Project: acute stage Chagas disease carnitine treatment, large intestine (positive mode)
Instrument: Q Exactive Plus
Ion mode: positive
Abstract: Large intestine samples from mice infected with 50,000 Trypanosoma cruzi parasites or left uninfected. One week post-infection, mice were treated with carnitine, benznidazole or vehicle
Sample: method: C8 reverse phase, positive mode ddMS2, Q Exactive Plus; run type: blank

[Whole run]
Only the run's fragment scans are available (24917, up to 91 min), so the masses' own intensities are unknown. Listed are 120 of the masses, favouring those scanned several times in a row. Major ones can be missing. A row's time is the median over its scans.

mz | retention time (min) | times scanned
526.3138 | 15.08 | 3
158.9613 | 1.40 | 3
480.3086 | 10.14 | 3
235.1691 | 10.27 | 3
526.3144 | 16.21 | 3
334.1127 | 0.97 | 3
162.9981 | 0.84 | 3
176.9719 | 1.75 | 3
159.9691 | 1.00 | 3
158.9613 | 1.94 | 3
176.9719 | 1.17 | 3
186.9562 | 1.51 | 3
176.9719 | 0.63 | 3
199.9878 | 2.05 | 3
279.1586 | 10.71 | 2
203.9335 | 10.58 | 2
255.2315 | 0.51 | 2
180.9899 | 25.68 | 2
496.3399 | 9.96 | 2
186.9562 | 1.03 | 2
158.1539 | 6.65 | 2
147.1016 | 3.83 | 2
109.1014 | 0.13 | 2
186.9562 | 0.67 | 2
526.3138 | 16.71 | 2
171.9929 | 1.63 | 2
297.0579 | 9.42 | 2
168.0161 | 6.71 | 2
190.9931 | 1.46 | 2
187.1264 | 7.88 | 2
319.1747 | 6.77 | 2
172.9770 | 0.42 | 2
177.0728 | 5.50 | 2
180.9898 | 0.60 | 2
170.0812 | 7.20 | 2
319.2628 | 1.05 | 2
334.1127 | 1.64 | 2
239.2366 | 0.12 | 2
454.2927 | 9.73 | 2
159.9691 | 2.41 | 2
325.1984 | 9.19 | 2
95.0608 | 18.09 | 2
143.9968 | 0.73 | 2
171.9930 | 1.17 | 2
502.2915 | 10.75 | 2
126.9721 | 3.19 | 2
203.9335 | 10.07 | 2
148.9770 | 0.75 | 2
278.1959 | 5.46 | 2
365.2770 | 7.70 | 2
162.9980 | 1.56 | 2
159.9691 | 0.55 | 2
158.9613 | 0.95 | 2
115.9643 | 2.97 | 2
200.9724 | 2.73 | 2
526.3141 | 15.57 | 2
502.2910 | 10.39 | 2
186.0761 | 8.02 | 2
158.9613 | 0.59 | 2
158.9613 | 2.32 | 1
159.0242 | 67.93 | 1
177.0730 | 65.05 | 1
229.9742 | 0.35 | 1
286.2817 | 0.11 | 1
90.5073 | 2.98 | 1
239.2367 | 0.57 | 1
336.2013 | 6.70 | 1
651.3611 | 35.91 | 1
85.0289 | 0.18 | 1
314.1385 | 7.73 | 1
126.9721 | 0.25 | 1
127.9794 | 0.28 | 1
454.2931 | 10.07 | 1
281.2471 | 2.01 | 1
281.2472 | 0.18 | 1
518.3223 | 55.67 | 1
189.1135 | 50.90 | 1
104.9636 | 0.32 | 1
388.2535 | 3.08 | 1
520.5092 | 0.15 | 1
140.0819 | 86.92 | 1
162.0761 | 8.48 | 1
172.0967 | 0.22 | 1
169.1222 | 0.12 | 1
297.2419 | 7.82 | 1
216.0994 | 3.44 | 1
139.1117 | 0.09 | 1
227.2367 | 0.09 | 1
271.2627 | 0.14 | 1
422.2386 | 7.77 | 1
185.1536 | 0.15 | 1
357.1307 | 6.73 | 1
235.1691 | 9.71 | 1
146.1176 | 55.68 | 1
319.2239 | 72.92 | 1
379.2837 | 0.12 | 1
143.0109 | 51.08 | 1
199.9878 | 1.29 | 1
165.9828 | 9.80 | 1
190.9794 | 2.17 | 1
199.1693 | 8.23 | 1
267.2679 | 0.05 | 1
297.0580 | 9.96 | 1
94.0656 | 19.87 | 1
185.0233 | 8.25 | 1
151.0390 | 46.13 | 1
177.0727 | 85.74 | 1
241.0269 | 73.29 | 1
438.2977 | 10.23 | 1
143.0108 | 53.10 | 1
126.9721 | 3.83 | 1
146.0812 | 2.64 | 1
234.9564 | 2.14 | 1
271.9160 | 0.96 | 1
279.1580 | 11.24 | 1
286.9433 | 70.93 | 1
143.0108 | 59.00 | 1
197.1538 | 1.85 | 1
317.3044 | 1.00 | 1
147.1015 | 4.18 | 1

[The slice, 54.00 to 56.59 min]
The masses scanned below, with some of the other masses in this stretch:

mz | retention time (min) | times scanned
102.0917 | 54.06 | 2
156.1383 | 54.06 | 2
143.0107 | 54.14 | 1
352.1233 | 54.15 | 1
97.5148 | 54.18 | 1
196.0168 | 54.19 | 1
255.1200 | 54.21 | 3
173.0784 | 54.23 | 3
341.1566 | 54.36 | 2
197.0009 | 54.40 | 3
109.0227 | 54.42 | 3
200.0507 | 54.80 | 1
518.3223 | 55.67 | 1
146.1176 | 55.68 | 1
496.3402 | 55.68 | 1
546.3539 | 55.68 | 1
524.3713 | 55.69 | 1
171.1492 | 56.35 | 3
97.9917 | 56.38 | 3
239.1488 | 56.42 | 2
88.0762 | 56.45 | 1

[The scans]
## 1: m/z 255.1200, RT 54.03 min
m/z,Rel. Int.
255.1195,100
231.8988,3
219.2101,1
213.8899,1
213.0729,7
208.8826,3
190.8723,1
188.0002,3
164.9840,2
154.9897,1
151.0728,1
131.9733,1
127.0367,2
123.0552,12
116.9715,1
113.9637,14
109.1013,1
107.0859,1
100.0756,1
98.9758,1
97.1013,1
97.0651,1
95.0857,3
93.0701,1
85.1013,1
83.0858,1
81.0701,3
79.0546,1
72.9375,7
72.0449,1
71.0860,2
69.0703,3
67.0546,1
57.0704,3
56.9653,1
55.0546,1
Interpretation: Losses from the precursor: C3H6 to 213.0729. Small ions: 123.0552 C6H7N2O+, 95.0857 C7H11+, 81.0701 C6H9+, 69.0703 C5H9+, 57.0704 C4H9+.

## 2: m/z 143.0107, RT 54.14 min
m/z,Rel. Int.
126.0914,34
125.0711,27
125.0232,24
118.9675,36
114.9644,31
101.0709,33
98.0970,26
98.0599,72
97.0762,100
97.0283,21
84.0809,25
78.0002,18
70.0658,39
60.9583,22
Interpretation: Unassigned.

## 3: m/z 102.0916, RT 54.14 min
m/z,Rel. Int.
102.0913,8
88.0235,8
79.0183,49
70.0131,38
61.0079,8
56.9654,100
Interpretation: Best ion formula, uncertain: C5H12NO+. Another ion of the same compound would help confirm this. Much of the strong signal is not assigned to this ion.

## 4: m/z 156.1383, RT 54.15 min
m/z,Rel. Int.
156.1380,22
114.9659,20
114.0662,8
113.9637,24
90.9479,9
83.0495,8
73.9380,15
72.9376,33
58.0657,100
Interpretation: Likely Triacetonamine, CC1(C)CC(=O)CC(C)(C)N1 (C9H17NO, [M+H]+).
Candidates for C9H17NO [M+H]+, with the chance of each: 0.88 Triacetonamine, CC1(C)CC(=O)CC(C)(C)N1 | 0.12 other

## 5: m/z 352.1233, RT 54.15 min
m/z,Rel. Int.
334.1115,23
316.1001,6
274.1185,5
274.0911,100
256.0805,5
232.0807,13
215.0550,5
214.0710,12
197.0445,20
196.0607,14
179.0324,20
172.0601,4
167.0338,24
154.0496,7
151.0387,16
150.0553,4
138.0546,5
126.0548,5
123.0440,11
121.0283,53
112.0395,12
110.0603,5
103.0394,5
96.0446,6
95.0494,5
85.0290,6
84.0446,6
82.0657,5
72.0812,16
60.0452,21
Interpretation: Likely formula C13H21NO10 ([M+H]+, ion C13H22NO10+). Class: Organooxygen compounds.
Candidates for C13H21NO10 [M+H]+, with the chance of each: 0.28 N-Acetyl-9-O-acetylneuraminic acid, CC(=O)NC1C(O)CC(O)(C(=O)O)OC1C(O)C(O)COC(C)=O | 0.12 CC(=O)NC1C(OC(C)=O)CC(O)(C(=O)O)OC1C(O)C(O)CO | 0.07 7-O-Acetyl-N-acetylneuraminic acid, CC(=O)NC1C(O)CC(O)(C(=O)O)OC1C(OC(C)=O)C(O)CO | 0.04 CC(=O)NC1C(O)CC(OC(C)=O)(C(=O)O)OC1C(O)C(O)CO | 0.03 CC(=O)N(C(C)=O)C1C(O)CC(O)(C(=O)O)OC1C(O)C(O)CO | 0.46 other

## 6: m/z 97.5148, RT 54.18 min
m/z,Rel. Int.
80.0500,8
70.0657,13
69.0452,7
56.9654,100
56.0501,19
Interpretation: No annotation.

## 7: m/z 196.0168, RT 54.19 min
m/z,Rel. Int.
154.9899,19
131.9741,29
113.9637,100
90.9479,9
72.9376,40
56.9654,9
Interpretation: Reads as inorganic or metal-containing ion.

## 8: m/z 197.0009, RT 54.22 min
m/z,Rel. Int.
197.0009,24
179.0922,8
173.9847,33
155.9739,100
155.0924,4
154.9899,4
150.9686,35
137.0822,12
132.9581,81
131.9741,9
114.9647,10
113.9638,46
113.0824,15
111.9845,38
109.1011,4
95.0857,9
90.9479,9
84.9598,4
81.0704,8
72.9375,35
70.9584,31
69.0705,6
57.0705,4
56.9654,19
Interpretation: Reads as inorganic or metal-containing ion.

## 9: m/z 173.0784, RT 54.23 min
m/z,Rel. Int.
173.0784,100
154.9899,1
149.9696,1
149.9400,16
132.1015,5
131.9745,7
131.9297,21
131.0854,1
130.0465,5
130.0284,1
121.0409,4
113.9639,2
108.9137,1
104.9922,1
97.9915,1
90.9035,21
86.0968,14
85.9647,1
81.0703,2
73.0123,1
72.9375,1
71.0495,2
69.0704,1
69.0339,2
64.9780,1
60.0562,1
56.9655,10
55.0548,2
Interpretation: No annotation.

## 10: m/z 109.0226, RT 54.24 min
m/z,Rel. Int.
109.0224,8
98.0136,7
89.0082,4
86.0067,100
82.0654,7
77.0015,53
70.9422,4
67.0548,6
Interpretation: Unassigned.

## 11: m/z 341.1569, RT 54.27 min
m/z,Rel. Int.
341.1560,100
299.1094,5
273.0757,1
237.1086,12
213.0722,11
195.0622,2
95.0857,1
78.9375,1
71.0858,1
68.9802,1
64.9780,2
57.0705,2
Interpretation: Losses from the precursor: C3H6 to 299.1094. Small ions: 95.0857 C7H11+, 71.0858 C5H11+.

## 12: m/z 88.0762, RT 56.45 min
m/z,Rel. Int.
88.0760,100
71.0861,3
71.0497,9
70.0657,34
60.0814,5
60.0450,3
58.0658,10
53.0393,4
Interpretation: Losses from the precursor: NH3 to 71.0497, H2O to 70.0657, CO to 60.0814, CH2O to 58.0658. Likely formula C4H9NO ([M+H]+, ion C4H10NO+).
Candidates for C4H9NO [M+H]+, with the chance of each: 0.07 2-methylazetidin-2-ol, CC1(O)CCN1 | 0.05 3-aminobut-3-en-2-ol, C=C(N)C(C)O | 0.03 1-imino-2-methylpropan-2-ol, CC(C)(O)C=N | 0.85 other

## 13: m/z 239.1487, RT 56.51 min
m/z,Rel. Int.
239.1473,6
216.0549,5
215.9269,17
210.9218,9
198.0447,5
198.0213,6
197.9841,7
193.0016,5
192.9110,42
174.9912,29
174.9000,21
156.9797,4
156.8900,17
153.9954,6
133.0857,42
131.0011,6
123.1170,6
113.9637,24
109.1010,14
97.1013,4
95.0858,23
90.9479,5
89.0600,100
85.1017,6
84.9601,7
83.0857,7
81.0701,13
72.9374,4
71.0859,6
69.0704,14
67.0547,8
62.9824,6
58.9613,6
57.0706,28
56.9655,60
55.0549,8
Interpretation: Tentatively pentaethylene glycol, OCCOCCOCCOCCOCCO (C10H22O6, [M+H]+).
Candidates for C10H22O6 [M+H]+, with the chance of each: 0.62 pentaethylene glycol, OCCOCCOCCOCCOCCO | 0.38 other

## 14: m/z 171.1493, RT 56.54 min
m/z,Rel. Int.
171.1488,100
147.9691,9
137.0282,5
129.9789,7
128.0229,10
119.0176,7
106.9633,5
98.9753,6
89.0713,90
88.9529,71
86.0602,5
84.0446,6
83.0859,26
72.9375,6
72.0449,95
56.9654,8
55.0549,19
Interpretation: Tentatively 3-Cyclohexyl-1,1-dimethylurea, CN(C)C(=O)NC1CCCCC1 (C9H18N2O, [M+H]+).
Candidates for C9H18N2O [M+H]+, with the chance of each: 0.56 3-Cyclohexyl-1,1-dimethylurea, CN(C)C(=O)NC1CCCCC1 | 0.44 other

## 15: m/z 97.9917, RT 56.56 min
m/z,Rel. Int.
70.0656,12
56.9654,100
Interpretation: Reads as inorganic or metal-containing ion.

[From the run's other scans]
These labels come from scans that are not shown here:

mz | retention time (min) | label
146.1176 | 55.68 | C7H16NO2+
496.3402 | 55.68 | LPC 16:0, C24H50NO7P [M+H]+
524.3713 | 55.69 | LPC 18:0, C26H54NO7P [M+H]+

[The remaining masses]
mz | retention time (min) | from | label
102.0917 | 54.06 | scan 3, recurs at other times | tentatively C5H12NO+ (the spectrum may be mixed) (perhaps background, or a peak's tail)
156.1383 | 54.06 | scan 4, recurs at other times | likely Triacetonamine, C9H17NO [M+H]+, usually a lab contaminant (perhaps background, or a peak's tail)
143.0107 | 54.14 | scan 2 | unknown
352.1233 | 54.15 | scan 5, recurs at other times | probably C13H21NO10 [M+H]+ (perhaps background, or a peak's tail)
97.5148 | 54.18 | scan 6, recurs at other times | unknown (perhaps background, or a peak's tail)
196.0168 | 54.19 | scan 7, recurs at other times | probably an inorganic or metal-containing ion (perhaps background, or a peak's tail)
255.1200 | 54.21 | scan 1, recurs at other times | unknown (perhaps background, or a peak's tail)
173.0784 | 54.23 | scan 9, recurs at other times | unknown (perhaps background, or a peak's tail)
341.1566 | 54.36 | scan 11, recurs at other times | unknown (perhaps background, or a peak's tail)
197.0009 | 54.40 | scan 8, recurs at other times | probably an inorganic or metal-containing ion (perhaps background, or a peak's tail)
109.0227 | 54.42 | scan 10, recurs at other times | unknown (perhaps background, or a peak's tail)
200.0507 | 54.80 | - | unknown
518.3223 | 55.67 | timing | probably [M+Na]+ of the molecule that gives 496.3402 (LPC 16:0)
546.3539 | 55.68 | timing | probably [M+Na]+ of the molecule that gives 524.3713 (LPC 18:0)
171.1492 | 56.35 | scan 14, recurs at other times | tentatively 3-Cyclohexyl-1,1-dimethylurea, C9H18N2O [M+H]+ (perhaps background, or a peak's tail)
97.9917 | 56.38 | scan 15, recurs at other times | probably an inorganic or metal-containing ion (perhaps background, or a peak's tail)
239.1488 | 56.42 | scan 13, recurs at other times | tentatively pentaethylene glycol, C10H22O6 [M+H]+, usually a lab contaminant (perhaps background, or a peak's tail)
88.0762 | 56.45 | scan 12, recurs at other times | probably C4H9NO [M+H]+ (perhaps background, or a peak's tail)

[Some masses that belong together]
- At 55.68 min, 2 masses probably come from one molecule, LPC 16:0 (C24H50NO7P): 496.3402 [M+H]+ and 518.3223 [M+Na]+.
- At 55.69 min, 2 masses probably come from one molecule, LPC 18:0 (C26H54NO7P): 524.3713 [M+H]+ and 546.3539 [M+Na]+.